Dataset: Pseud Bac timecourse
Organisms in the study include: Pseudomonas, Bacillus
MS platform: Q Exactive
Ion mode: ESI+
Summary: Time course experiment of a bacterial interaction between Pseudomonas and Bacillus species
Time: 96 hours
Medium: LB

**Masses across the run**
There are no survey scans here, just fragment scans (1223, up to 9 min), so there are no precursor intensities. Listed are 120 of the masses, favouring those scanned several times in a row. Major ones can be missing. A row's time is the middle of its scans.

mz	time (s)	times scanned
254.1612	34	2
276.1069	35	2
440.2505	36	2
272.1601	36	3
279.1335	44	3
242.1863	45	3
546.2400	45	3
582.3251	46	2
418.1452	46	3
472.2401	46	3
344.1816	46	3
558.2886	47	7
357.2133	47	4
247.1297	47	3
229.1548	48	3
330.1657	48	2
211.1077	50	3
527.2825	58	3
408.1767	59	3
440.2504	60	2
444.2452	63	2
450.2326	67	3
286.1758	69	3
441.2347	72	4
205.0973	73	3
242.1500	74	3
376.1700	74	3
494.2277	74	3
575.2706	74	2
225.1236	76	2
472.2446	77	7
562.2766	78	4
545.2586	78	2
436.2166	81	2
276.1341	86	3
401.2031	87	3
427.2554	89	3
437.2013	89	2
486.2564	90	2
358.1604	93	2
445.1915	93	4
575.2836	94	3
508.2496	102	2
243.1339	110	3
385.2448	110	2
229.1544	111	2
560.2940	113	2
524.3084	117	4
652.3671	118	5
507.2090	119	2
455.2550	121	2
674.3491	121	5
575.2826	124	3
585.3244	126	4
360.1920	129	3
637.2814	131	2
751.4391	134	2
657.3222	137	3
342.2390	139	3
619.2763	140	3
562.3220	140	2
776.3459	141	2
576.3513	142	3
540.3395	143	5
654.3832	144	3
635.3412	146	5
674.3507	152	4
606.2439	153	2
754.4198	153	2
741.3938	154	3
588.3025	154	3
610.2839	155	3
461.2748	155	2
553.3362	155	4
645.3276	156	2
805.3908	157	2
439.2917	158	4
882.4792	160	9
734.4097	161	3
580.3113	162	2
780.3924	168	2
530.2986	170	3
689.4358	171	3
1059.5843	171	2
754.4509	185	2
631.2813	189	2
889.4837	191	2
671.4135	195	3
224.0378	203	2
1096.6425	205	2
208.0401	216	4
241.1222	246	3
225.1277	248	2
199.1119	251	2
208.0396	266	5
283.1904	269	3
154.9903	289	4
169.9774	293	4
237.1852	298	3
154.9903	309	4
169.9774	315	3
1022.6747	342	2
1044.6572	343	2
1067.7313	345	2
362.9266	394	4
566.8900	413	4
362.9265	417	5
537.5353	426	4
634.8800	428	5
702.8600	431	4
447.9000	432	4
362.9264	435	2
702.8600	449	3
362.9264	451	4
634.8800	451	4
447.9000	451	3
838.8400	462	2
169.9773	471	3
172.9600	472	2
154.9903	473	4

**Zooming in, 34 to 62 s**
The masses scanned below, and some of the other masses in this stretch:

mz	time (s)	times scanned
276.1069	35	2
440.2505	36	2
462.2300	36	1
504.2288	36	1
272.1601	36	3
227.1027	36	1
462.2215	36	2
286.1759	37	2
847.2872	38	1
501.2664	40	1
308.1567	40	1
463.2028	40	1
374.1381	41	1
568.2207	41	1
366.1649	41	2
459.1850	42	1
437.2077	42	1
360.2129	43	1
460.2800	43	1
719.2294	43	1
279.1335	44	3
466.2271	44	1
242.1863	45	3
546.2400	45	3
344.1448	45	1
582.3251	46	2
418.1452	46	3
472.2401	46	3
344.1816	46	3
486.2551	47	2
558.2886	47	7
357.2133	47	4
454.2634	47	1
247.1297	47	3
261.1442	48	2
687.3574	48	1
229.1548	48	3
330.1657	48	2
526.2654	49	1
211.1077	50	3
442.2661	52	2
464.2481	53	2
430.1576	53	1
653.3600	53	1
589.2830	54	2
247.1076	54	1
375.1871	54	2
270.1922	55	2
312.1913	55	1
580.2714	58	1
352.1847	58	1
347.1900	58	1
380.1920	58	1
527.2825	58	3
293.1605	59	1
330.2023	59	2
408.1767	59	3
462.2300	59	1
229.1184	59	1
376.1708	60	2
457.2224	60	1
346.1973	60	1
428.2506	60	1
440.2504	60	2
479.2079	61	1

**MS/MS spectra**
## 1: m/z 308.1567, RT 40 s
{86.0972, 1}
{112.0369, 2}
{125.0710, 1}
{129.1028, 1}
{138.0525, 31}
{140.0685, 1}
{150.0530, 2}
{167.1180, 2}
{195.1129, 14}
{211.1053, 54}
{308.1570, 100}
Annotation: Ion C13H23N3NaO4+, likely [M+Na]+ of C13H23N3O4; structure open.
Peak formulas, by exact mass: 112.0369: C3H7NNaO2+ (loss of C10H16N2O2) | 138.0525: C5H9NNaO2+ (loss of C8H14N2O2) | 167.1180: C9H15N2O+ (loss of C4H8NNaO3) | 195.1129: C10H15N2O2+ (loss of C3H8NNaO2) | 211.1053: C8H16N2NaO3+ (loss of C5H7NO) | 308.1570: C13H23N3NaO4+ precursor
Chance of each structure for C13H23N3O4 [M+Na]+: Ala-Val-Pro, CC(N)C(=O)NC(C(=O)N1CCCC1C(=O)O)C(C)C 0.49 | none of these 0.51

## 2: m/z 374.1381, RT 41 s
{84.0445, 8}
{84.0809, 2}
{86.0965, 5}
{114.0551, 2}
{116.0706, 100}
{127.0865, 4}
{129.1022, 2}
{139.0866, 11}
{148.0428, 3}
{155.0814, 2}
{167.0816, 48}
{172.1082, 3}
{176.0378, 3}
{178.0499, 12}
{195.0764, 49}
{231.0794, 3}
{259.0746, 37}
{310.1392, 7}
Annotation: Ion C15H24N3O6S+, likely [M+H]+ of C15H23N3O6S; structure open.
Peak formulas, by exact mass: 84.0445: C4H6NO+ | 86.0965: C5H12N+ | 116.0706: C5H10NO2+ | 127.0865: C6H11N2O+ | 139.0866: C7H11N2O+ | 167.0816: C8H11N2O2+ | 178.0499: C9H8NO3+ (loss of C6H16N2O3S) | 195.0764: C9H11N2O3+ (loss of C6H13NO3S) | 259.0746: C10H15N2O4S+ (loss of C5H9NO2) | 310.1392: C14H20N3O5+ (loss of CH4OS)
Chance of each structure: CS(=O)CCC(NC(=O)C1CCC(=O)N1)C(=O)N1CCCC1C(=O)O as [M+H]+ (in silico) 0.13 | CS(=O)CCC(NC(=O)C(N)CCC(=O)O)C(=O)N1CCCC1C(=O)O as [M+H-H2O]+ (in silico) 0.06 | none of these 0.81

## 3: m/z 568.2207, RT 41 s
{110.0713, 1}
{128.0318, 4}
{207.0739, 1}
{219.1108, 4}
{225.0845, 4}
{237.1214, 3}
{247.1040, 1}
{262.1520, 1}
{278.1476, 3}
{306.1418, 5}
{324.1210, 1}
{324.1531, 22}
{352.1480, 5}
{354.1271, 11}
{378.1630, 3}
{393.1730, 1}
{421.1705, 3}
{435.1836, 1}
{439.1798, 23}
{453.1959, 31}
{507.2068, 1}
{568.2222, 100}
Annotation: Ion C22H35N5NaO11+, likely [M+Na]+ of C22H35N5O11; structure open. Likely class: Polypeptides.
Peak formulas, by exact mass: 110.0713: C5H8N3+ | 128.0318: C3H7NNaO3+ | 207.0739: C8H12N2NaO3+ | 219.1108: C10H16N2NaO2+ | 225.0845: C8H14N2NaO4+ | 237.1214: C10H18N2NaO3+ | 278.1476: C12H21N3NaO3+ | 324.1531: C13H23N3NaO5+ | 439.1798: C17H28N4NaO8+ (loss of C5H7NO3) | 453.1959: C18H30N4NaO8+ (loss of C4H5NO3) | 507.2068: C21H32N4NaO9+ (loss of CH3NO2) | 568.2222: C22H35N5NaO11+ precursor
Chance of each structure for C22H35N5O11 [M+Na]+: CC(C)C(NC(=O)C(N)CC(=O)O)C(=O)N1CCCC1C(=O)NC(CO)C(=O)NC(CCC(=O)O)C(=O)O (in silico) 0.12 | none of these 0.88

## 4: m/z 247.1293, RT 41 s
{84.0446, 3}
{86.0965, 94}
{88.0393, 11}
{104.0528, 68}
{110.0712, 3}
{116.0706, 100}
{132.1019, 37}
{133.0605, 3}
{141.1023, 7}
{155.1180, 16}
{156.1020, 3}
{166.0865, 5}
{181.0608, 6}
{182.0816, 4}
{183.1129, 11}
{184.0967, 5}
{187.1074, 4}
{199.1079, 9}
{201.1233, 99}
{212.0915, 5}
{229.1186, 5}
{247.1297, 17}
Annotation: Tentatively aspartylleucine, CC(C)CC(NC(=O)C(N)CC(=O)O)C(=O)O or a related isomer (C10H18N2O5, [M+H]+). A better scan would help confirm this.
Peak formulas, by exact mass: 86.0965: C5H12N+ (loss of C5H7NO5) | 88.0393: C3H6NO2+ (loss of C7H13NO3) | 116.0706: C5H10NO2+ (loss of C5H9NO3) | 132.1019: C6H14NO2+ (loss of C4H5NO3) | 141.1023: C7H13N2O+ (loss of C3H6O4) | 155.1180: C8H15N2O+ (loss of C2H4O4) | 166.0865: C9H12NO2+ | 181.0608: C8H9N2O3+ | 182.0816: C9H12NO3+ | 183.1129: C9H15N2O2+ (loss of CH2O2 + H2O) | 184.0967: C9H14NO3+ (loss of CH5NO2) | 199.1079: C9H15N2O3+ (loss of CH4O2) | 201.1233: C9H17N2O3+ (loss of CH2O2) | 212.0915: C10H14NO4+ (loss of H2O + NH3) | 229.1186: C10H17N2O4+ (loss of H2O) | 247.1297: C10H19N2O5+ precursor

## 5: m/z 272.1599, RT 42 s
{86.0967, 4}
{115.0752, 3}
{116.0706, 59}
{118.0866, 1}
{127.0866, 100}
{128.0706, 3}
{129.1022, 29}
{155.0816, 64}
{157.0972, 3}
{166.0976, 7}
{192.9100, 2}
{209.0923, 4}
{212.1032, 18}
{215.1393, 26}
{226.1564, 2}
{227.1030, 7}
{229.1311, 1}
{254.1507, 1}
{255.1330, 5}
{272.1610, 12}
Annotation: [M+H]+ of C12H21N3O4; probably Gly-Pro-Val, CC(C)C(NC(=O)C1CCCN1C(=O)CN)C(=O)O or a near isomer. Likely class: Polypeptides.
Peak formulas, by exact mass: 116.0706: C5H10NO2+ (loss of C7H12N2O2) | 127.0866: C6H11N2O+ (loss of C6H11NO3) | 129.1022: C6H13N2O+ (loss of C6H9NO3) | 155.0816: C7H11N2O2+ (loss of C5H11NO2) | 166.0976: C8H12N3O+ (loss of C4H10O3) | 209.0923: C10H13N2O3+ | 212.1032: C9H14N3O3+ (loss of C3H8O) | 215.1393: C10H19N2O3+ (loss of C2H3NO) | 227.1030: C10H15N2O4+ (loss of C2H7N) | 255.1330: C12H19N2O4+ (loss of NH3) | 272.1610: C12H22N3O4+ precursor

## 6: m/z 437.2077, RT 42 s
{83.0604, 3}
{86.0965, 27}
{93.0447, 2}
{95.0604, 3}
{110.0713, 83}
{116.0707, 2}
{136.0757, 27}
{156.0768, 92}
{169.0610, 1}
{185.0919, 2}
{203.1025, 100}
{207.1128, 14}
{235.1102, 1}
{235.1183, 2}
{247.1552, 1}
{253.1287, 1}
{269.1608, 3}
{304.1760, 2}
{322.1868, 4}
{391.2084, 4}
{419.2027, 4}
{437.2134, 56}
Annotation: Low-mass fragments fit 156.0768 C6H10N3O2+, 136.0757 C8H10NO+, 110.0713 C5H8N3+, 86.0965 C5H12N+. Commonly read as 136.0757 (tyrosine immonium), 110.0713 (histidine immonium), 86.0965 (leucine or isoleucine immonium), though other structures fit. No formula scored well. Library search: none.

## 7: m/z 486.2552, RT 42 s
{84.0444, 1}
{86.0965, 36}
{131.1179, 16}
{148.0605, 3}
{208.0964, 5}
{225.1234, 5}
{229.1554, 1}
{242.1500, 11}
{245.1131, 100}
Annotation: Ion formula probably C21H36N5O8+.
Peak formulas, by exact mass: 86.0965: C5H12N+ | 131.1179: C6H15N2O+ | 208.0964: C11H14NO3+ | 225.1234: C11H17N2O3+ | 242.1500: C11H20N3O3+ | 245.1131: C10H17N2O5+

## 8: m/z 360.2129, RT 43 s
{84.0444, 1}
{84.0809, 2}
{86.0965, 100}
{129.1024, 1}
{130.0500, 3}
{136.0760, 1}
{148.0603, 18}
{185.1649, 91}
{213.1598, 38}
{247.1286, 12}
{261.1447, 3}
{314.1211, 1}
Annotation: Ion C16H30N3O6+, likely [M+H]+ of C16H29N3O6; structure open. Likely class: Polypeptides.
Peak formulas, by exact mass: 86.0965: C5H12N+ | 148.0603: C5H10NO4+ | 185.1649: C10H21N2O+ (loss of C6H9NO5) | 213.1598: C11H21N2O2+ (loss of C5H9NO4) | 247.1286: C10H19N2O5+ (loss of C6H11NO)
Chance of each structure for C16H29N3O6 [M+H]+: Leu-Val-Glu, CC(C)CC(N)C(=O)NC(C(=O)NC(CCC(=O)O)C(=O)O)C(C)C 0.18 | Ile-Val-Glu, CCC(C)C(N)C(=O)NC(C(=O)NC(CCC(=O)O)C(=O)O)C(C)C 0.09 | Val-Leu-Glu, CC(C)CC(NC(=O)C(N)C(C)C)C(=O)NC(CCC(=O)O)C(=O)O 0.04 | none of these 0.69

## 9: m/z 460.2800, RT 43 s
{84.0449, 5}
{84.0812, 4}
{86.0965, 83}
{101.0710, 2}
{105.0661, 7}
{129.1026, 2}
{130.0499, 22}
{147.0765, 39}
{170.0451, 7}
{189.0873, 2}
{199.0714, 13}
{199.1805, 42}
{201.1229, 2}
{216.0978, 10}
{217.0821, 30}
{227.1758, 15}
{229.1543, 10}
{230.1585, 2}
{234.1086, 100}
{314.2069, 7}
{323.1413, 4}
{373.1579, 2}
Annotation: Ion formula probably C21H44NNaO6P+. This spectrum alone may not be enough to confirm it.

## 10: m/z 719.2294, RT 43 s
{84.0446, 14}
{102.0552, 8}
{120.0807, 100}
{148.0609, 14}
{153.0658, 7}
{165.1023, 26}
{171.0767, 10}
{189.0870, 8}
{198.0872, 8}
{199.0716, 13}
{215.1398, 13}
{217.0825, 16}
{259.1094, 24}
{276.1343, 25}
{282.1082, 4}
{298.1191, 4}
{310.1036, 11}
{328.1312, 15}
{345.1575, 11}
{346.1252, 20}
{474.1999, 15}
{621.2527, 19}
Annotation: Tentatively NC(=O)CCC(NC(=O)C(N)Cc1ccccc1)C(=O)NC(COP(=O)(O)O)C(=O)NC(CCC(=O)O)C(=O)NC(CCC(=O)O)C(=O)O or a related isomer (C27H39N6O15P, [M+H]+). Likely class: Polypeptides.
Peak formulas, by exact mass: 84.0446: C4H6NO+ | 102.0552: C4H8NO2+ | 120.0807: C8H10N+ | 165.1023: C9H13N2O+ | 171.0767: C7H11N2O3+ | 189.0870: C7H13N2O4+ | 198.0872: C8H12N3O3+ | 199.0716: C8H11N2O4+ | 215.1398: C10H19N2O3+ | 259.1094: C12H20O4P+ | 276.1343: C14H18N3O3+ | 282.1082: C12H16N3O5+ | 310.1036: C13H16N3O6+ | 621.2527: C27H37N6O11+ (loss of H3PO4)
Chance of each structure for C27H39N6O15P [M+H]+: NC(=O)CCC(NC(=O)C(N)Cc1ccccc1)C(=O)NC(COP(=O)(O)O)C(=O)NC(CCC(=O)O)C(=O)NC(CCC(=O)O)C(=O)O 0.26 | none of these 0.74

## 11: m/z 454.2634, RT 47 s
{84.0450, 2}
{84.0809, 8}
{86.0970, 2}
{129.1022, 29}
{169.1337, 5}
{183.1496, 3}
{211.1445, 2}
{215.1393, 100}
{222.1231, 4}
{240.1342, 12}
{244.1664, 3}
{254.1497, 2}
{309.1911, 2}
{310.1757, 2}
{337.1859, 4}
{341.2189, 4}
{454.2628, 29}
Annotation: Low-mass fragments fit 129.1022 C6H13N2O+, 84.0809 C5H10N+. No formula scored well. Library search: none.

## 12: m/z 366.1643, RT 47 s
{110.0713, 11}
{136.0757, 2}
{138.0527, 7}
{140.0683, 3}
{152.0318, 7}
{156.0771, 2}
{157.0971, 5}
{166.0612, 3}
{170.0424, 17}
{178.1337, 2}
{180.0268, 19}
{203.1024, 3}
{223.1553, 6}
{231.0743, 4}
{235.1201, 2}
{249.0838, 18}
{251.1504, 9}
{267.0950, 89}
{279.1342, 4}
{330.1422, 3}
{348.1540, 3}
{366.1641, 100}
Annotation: Ion C15H25N3NaO6+, likely [M+Na]+ of C15H25N3O6; structure open.
Peak formulas, by exact mass: 110.0713: C5H8N3+ | 138.0527: C5H9NNaO2+ | 152.0318: C5H7NNaO3+ | 157.0971: C7H13N2O2+ | 170.0424: C5H9NNaO4+ (loss of C10H16N2O2) | 180.0268: C6H7NNaO4+ (loss of C9H18N2O2) | 231.0743: C10H12N2NaO3+ (loss of C5H13NO3) | 249.0838: C10H14N2NaO4+ (loss of C5H11NO2) | 267.0950: C10H16N2NaO5+ (loss of C5H9NO) | 279.1342: C14H19N2O4+ | 366.1641: C15H25N3NaO6+ precursor
Chance of each structure for C15H25N3O6 [M+Na]+: Pro-Glu-Val, CC(C)C(NC(=O)C(CCC(=O)O)NC(=O)C1CCCN1)C(=O)O 0.49 | none of these 0.51

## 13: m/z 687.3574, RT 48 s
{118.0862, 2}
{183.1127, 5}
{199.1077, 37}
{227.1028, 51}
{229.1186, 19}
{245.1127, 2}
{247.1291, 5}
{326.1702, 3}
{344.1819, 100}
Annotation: Ion formula probably C30H51N6O12+.
Peak formulas, by exact mass: 183.1127: C9H15N2O2+ | 199.1077: C9H15N2O3+ | 227.1028: C10H15N2O4+ | 229.1186: C10H17N2O4+ | 344.1819: C15H26N3O6+

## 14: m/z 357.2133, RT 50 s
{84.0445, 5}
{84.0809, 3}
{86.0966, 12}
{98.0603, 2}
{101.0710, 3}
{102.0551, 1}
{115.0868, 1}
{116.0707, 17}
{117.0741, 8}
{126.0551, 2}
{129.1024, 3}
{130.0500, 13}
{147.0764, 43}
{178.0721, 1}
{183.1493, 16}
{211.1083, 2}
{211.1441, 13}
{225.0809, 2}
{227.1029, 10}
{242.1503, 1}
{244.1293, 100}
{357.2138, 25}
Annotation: Tentatively Ile-Pro-Gln, CCC(C)C(N)C(=O)N1CCCC1C(=O)NC(CCC(N)=O)C(=O)O or a related isomer (C16H28N4O5, [M+H]+).
Peak formulas, by exact mass: 84.0445: C4H6NO+ | 86.0966: C5H12N+ | 116.0707: C5H10NO2+ | 130.0500: C5H8NO3+ | 147.0764: C5H11N2O3+ | 183.1493: C10H19N2O+ (loss of C6H10N2O4) | 211.1441: C11H19N2O2+ (loss of C5H10N2O3) | 227.1029: C10H15N2O4+ (loss of C6H14N2O) | 244.1293: C10H18N3O4+ (loss of C6H11NO) | 357.2138: C16H29N4O5+ precursor
Chance of each structure for C16H28N4O5 [M+H]+: Ile-Pro-Gln, CCC(C)C(N)C(=O)N1CCCC1C(=O)NC(CCC(N)=O)C(=O)O 0.12 | Leu-Pro-Gln, CC(C)CC(N)C(=O)N1CCCC1C(=O)NC(CCC(N)=O)C(=O)O 0.12 | none of these 0.76

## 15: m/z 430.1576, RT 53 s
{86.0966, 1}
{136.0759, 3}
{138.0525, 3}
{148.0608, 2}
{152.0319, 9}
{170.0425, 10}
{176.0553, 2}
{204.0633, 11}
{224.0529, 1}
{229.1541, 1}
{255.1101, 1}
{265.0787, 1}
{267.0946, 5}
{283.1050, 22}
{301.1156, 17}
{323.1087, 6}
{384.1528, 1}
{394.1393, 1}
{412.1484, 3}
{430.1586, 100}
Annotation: [M+Na]+ of C19H25N3O7; probably Tyr-Pro-Glu, NC(Cc1ccc(O)cc1)C(=O)N1CCCC1C(=O)NC(CCC(=O)O)C(=O)O or a near isomer.
Peak formulas, by exact mass: 86.0966: C5H12N+ | 136.0759: C8H10NO+ | 138.0525: C5H9NNaO2+ | 148.0608: C5H10NO4+ | 152.0319: C5H7NNaO3+ | 170.0425: C5H9NNaO4+ | 176.0553: C6H10NO5+ | 204.0633: C9H11NNaO3+ | 224.0529: C8H11NNaO5+ | 267.0946: C10H16N2NaO5+ (loss of C9H9NO2) | 283.1050: C14H16N2NaO3+ (loss of C5H9NO4) | 301.1156: C14H18N2NaO4+ (loss of C5H7NO3) | 384.1528: C18H23N3NaO5+ (loss of CH2O2) | 412.1484: C19H23N3NaO6+ (loss of H2O) | 430.1586: C19H25N3NaO7+ precursor

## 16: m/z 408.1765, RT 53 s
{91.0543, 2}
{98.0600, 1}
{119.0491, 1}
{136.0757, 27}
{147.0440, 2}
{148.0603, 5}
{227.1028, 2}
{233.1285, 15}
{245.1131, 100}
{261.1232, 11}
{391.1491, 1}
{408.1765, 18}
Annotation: [M+H]+ of C19H25N3O7; probably Tyr-Pro-Glu, NC(Cc1ccc(O)cc1)C(=O)N1CCCC1C(=O)NC(CCC(=O)O)C(=O)O or a near isomer. Likely class: Polypeptides.
Peak formulas, by exact mass: 136.0757: C8H10NO+ | 148.0603: C5H10NO4+ | 233.1285: C13H17N2O2+ (loss of C6H9NO5) | 245.1131: C10H17N2O5+ (loss of C9H9NO2) | 261.1232: C14H17N2O3+ (loss of C5H9NO4) | 408.1765: C19H26N3O7+ precursor

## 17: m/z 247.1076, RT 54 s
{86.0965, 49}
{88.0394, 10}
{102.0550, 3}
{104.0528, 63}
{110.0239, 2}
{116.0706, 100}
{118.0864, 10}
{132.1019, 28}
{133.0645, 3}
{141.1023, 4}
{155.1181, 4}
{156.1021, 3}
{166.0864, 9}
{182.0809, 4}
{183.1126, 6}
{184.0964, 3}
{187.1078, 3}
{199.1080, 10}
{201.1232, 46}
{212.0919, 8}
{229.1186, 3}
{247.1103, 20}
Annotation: Composition C13H15N2O3+; not identified further. A better scan would help confirm this.

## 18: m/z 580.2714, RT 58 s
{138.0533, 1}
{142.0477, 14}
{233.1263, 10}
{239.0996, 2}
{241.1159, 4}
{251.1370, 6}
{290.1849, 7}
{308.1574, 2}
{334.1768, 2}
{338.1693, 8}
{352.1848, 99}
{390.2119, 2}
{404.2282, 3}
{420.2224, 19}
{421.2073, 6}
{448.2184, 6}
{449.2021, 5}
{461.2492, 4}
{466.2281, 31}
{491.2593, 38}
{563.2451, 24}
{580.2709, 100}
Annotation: Ion C23H39N7NaO9+, likely [M+Na]+ of C23H39N7O9; structure open. Likely class: Polypeptides.
Peak formulas, by exact mass: 233.1263: C11H18N2NaO2+ | 251.1370: C11H20N2NaO3+ | 563.2451: C23H36N6NaO9+ (loss of NH3) | 580.2709: C23H39N7NaO9+ precursor

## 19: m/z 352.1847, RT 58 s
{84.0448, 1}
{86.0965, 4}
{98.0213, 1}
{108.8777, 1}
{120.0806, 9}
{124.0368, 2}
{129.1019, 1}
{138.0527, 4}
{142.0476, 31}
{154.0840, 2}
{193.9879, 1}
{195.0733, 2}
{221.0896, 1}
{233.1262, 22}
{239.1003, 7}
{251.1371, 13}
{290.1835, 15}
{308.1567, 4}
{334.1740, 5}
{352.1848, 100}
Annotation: Tentatively Ile-Pro-Thr, CCC(C)C(N)C(=O)N1CCCC1C(=O)NC(C(=O)O)C(C)O or a related isomer (C15H27N3O5, [M+Na]+). Another ion of the same compound would help confirm this.
Peak formulas, by exact mass: 84.0448: C4H6NO+ | 86.0965: C5H12N+ | 120.0806: C8H10N+ | 124.0368: C4H7NNaO2+ | 138.0527: C5H9NNaO2+ | 142.0476: C4H9NNaO3+ | 154.0840: C6H13NNaO2+ (loss of C9H14N2O3) | 195.0733: C7H12N2NaO3+ (loss of C8H15NO2) | 221.0896: C9H14N2NaO3+ (loss of C6H13NO2) | 233.1262: C11H18N2NaO2+ (loss of C4H9NO3) | 239.1003: C9H16N2NaO4+ (loss of C6H11NO) | 251.1371: C11H20N2NaO3+ (loss of C4H7NO2) | 290.1835: C14H25N3NaO2+ (loss of CH2O3) | 308.1567: C13H23N3NaO4+ (loss of C2H4O) | 334.1740: C15H25N3NaO4+ (loss of H2O) | 352.1848: C15H27N3NaO5+ precursor

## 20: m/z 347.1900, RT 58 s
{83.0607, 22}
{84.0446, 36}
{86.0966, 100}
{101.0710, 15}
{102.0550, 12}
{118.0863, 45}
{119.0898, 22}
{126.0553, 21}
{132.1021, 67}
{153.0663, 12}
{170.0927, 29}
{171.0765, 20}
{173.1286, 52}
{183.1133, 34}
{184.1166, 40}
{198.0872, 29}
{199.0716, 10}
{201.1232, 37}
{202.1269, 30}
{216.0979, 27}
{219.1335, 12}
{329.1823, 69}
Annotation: Low-mass fragments fit 173.1286 C8H17N2O2+, 132.1021 C6H14NO2+, 126.0553 C6H8NO2+, 118.0863 C5H12NO2+, 102.0550 C4H8NO2+, 101.0710 C4H9N2O+, 86.0966 C5H12N+, 84.0446 C4H6NO+, 83.0607 C4H7N2+. Commonly read as 86.0966 (leucine or isoleucine immonium), 84.0446 (glutamate or glutamine fragment), though other structures fit. No formula scored well. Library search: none.

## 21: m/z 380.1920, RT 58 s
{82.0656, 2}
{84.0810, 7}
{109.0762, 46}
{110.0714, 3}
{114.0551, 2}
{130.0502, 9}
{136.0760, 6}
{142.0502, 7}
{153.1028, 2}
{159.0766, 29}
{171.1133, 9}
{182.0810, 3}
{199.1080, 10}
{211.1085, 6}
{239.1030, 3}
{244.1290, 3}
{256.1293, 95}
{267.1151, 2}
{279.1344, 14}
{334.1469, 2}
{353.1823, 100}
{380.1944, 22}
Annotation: Ion formula probably C17H26N5O5+. A better scan would help confirm this.
Peak formulas, by exact mass: 84.0810: C5H10N+ | 109.0762: C6H9N2+ | 130.0502: C5H8NO3+ | 136.0760: C8H10NO+ | 142.0502: C6H8NO3+ | 159.0766: C6H11N2O3+ | 171.1133: C8H15N2O2+ | 199.1080: C9H15N2O3+ (loss of C8H11N3O2) | 211.1085: C10H15N2O3+ (loss of C7H11N3O2) | 256.1293: C11H18N3O4+ (loss of C6H8N2O) | 279.1344: C14H19N2O4+ (loss of C3H7N3O) | 353.1823: C16H25N4O5+ (loss of HCN) | 380.1944: C17H26N5O5+ precursor

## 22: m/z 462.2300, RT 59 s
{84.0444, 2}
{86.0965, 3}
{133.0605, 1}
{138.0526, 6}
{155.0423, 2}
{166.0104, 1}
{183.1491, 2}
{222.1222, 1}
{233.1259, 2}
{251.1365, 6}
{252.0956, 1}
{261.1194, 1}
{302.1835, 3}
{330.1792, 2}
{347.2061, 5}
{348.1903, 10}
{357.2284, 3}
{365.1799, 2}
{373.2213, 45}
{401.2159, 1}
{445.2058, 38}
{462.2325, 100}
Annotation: Ion formula probably C20H33N5NaO6+. Another ion of the same compound would help confirm this.
Peak formulas, by exact mass: 86.0965: C5H12N+ | 138.0526: C5H9NNaO2+ | 155.0423: C4H8N2NaO3+ | 183.1491: C10H19N2O+ | 233.1259: C11H18N2NaO2+ | 251.1365: C11H20N2NaO3+ | 347.2061: C16H28N4NaO3+ (loss of C4H5NO3) | 365.1799: C15H26N4NaO5+ (loss of C5H7NO) | 373.2213: C18H30N4NaO3+ (loss of C2H3NO3) | 445.2058: C20H30N4NaO6+ (loss of NH3) | 462.2325: C20H33N5NaO6+ precursor

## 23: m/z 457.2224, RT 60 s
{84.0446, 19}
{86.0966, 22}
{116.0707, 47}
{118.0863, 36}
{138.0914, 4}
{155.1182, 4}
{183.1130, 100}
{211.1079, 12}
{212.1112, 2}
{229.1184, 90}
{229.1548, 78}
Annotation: Low-mass fragments fit 118.0863 C5H12NO2+, 116.0707 C5H10NO2+, 86.0966 C5H12N+, 84.0446 C4H6NO+. Commonly read as 86.0966 (leucine or isoleucine immonium), 84.0446 (glutamate or glutamine fragment), though other structures fit. No formula scored well. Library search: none.

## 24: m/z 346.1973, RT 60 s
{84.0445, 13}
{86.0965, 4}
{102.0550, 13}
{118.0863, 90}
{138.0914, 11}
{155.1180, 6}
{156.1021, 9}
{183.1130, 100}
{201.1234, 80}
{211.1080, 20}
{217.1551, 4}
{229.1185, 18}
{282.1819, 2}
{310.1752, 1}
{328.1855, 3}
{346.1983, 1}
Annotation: Tentatively Glu-Val-Val, CC(C)C(NC(=O)C(NC(=O)C(N)CCC(=O)O)C(C)C)C(=O)O or a related isomer (C15H27N3O6, [M+H]+). Likely class: Polypeptides.
Peak formulas, by exact mass: 84.0445: C4H6NO+ | 102.0550: C4H8NO2+ | 118.0863: C5H12NO2+ | 138.0914: C8H12NO+ | 155.1180: C8H15N2O+ (loss of C7H13NO5) | 156.1021: C8H14NO2+ (loss of C7H14N2O4) | 183.1130: C9H15N2O2+ (loss of C6H13NO4) | 201.1234: C9H17N2O3+ (loss of C6H11NO3) | 211.1080: C10H15N2O3+ (loss of C5H13NO3) | 229.1185: C10H17N2O4+ (loss of C5H11NO2) | 346.1983: C15H28N3O6+ precursor

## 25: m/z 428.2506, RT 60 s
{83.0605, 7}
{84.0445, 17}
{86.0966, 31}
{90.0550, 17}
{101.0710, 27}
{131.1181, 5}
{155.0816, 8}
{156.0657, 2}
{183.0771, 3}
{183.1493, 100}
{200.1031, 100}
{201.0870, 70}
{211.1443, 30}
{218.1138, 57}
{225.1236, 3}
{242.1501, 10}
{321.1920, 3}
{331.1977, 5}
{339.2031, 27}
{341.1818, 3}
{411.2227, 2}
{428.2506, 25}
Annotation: Tentatively CC(C)CC(NC(=O)C1CCCN1)C(=O)NC(CCC(N)=O)C(=O)NC(C)C(=O)O or a related isomer (C19H33N5O6, [M+H]+). Likely class: Polypeptides.
Peak formulas, by exact mass: 83.0605: C4H7N2+ | 84.0445: C4H6NO+ | 86.0966: C5H12N+ | 90.0550: C3H8NO2+ | 101.0710: C4H9N2O+ | 131.1181: C6H15N2O+ | 155.0816: C7H11N2O2+ | 183.1493: C10H19N2O+ | 200.1031: C8H14N3O3+ | 201.0870: C8H13N2O4+ | 211.1443: C11H19N2O2+ | 218.1138: C8H16N3O4+ | 242.1501: C11H20N3O3+ (loss of C8H14N2O3) | 331.1977: C14H27N4O5+ (loss of C5H7NO) | 339.2031: C16H27N4O4+ (loss of C3H7NO2) | 428.2506: C19H34N5O6+ precursor
Chance of each structure for C19H33N5O6 [M+H]+: CC(C)CC(NC(=O)C1CCCN1)C(=O)NC(CCC(N)=O)C(=O)NC(C)C(=O)O 0.32 | CCC(C)C(NC(=O)C1CCCN1)C(=O)NC(CCC(N)=O)C(=O)NC(C)C(=O)O 0.25 | none of these 0.43

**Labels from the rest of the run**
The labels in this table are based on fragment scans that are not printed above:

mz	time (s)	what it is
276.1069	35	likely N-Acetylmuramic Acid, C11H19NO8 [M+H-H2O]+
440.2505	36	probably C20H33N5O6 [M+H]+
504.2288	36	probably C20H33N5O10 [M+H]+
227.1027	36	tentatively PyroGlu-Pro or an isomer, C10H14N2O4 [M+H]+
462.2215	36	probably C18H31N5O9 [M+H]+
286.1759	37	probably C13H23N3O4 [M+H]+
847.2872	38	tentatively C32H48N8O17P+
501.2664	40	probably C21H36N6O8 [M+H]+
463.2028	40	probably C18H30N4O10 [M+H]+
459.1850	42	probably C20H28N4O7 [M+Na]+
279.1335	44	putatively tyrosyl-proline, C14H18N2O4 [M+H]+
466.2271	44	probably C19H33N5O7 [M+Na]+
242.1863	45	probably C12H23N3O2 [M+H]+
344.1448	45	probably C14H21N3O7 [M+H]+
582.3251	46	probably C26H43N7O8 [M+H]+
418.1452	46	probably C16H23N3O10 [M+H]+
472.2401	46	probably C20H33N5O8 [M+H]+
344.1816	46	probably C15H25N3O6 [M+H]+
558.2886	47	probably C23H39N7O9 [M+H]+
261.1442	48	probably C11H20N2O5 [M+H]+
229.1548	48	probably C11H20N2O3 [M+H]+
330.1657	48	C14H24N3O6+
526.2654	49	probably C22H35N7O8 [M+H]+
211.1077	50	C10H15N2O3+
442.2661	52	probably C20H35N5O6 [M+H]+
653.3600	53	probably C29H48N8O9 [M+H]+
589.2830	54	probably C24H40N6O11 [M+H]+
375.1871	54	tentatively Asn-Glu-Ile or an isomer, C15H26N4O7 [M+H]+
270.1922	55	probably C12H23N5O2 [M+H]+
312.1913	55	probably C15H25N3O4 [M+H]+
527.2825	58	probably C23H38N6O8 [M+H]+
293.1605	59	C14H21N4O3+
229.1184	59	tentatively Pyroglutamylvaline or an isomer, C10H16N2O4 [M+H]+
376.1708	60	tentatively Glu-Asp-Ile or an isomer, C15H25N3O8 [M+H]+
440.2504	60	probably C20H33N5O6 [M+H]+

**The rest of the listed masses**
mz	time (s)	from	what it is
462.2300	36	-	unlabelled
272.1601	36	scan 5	likely Gly-Pro-Val or an isomer, C12H21N3O4 [M+H]+
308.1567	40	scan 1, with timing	probably [M+Na]+ of the molecule that gives 286.1759 (C13H23N3O4)
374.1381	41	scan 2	probably C15H23N3O6S [M+H]+
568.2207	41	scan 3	probably C22H35N5O11 [M+Na]+
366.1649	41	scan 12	probably C15H25N3O6 [M+Na]+
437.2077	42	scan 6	unlabelled
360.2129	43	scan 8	probably C16H29N3O6 [M+H]+
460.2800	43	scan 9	tentatively C21H44NNaO6P+
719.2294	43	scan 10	tentatively NC(=O)CCC(NC(=O)C(N)Cc1ccccc1)C(=O)NC(COP(=O)(O)O)C(=O)NC(CCC(=O)O)C(=O)NC(CCC(=O)O)C(=O)O or an isomer, C27H39N6O15P [M+H]+
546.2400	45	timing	probably [M+H]+ of the molecule that gives 568.2207 (C22H35N5O11)
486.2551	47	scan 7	tentatively C21H36N5O8+
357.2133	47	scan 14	tentatively Ile-Pro-Gln or an isomer, C16H28N4O5 [M+H]+
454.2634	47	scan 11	unlabelled
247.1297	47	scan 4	tentatively aspartylleucine or an isomer, C10H18N2O5 [M+H]+
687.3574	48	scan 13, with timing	probably [2M+H]+ of the molecule that gives 344.1816 (C15H25N3O6)
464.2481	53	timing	probably [M+Na]+ of the molecule that gives 442.2661 (C20H35N5O6)
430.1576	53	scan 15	likely Tyr-Pro-Glu or an isomer, C19H25N3O7 [M+Na]+
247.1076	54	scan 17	probably C13H15N2O3+
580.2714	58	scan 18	probably C23H39N7O9 [M+Na]+
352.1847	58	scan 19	tentatively Ile-Pro-Thr or an isomer, C15H27N3O5 [M+Na]+
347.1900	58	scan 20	unlabelled
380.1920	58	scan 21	tentatively C17H26N5O5+
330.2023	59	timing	probably [M+H]+ of the molecule that gives 352.1847 (tentatively Ile-Pro-Thr or an isomer)
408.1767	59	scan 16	likely Tyr-Pro-Glu or an isomer, C19H25N3O7 [M+H]+
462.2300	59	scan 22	tentatively C20H33N5NaO6+
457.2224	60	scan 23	unlabelled
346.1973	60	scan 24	tentatively Glu-Val-Val or an isomer, C15H27N3O6 [M+H]+
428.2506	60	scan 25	tentatively CC(C)CC(NC(=O)C1CCCN1)C(=O)NC(CCC(N)=O)C(=O)NC(C)C(=O)O or an isomer, C19H33N5O6 [M+H]+
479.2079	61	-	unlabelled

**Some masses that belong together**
- At 37 s, 2 masses probably come from one molecule, C13H23N3O4: 286.1759 [M+H]+ and 308.1567 [M+Na]+.
- At 41 s, 2 masses probably come from one molecule, C22H35N5O11: 568.2207 [M+Na]+ and 546.2400 [M+H]+.
- At 46 s, 2 masses probably come from one molecule, C15H25N3O6: 344.1816 [M+H]+ and 687.3574 [2M+H]+.
- At 52 s, 2 masses probably come from one molecule, C20H35N5O6: 442.2661 [M+H]+ and 464.2481 [M+Na]+.
- At 58 s, 2 masses probably come from one molecule, tentatively Ile-Pro-Thr or an isomer (C15H27N3O5): 352.1847 [M+Na]+ and 330.2023 [M+H]+.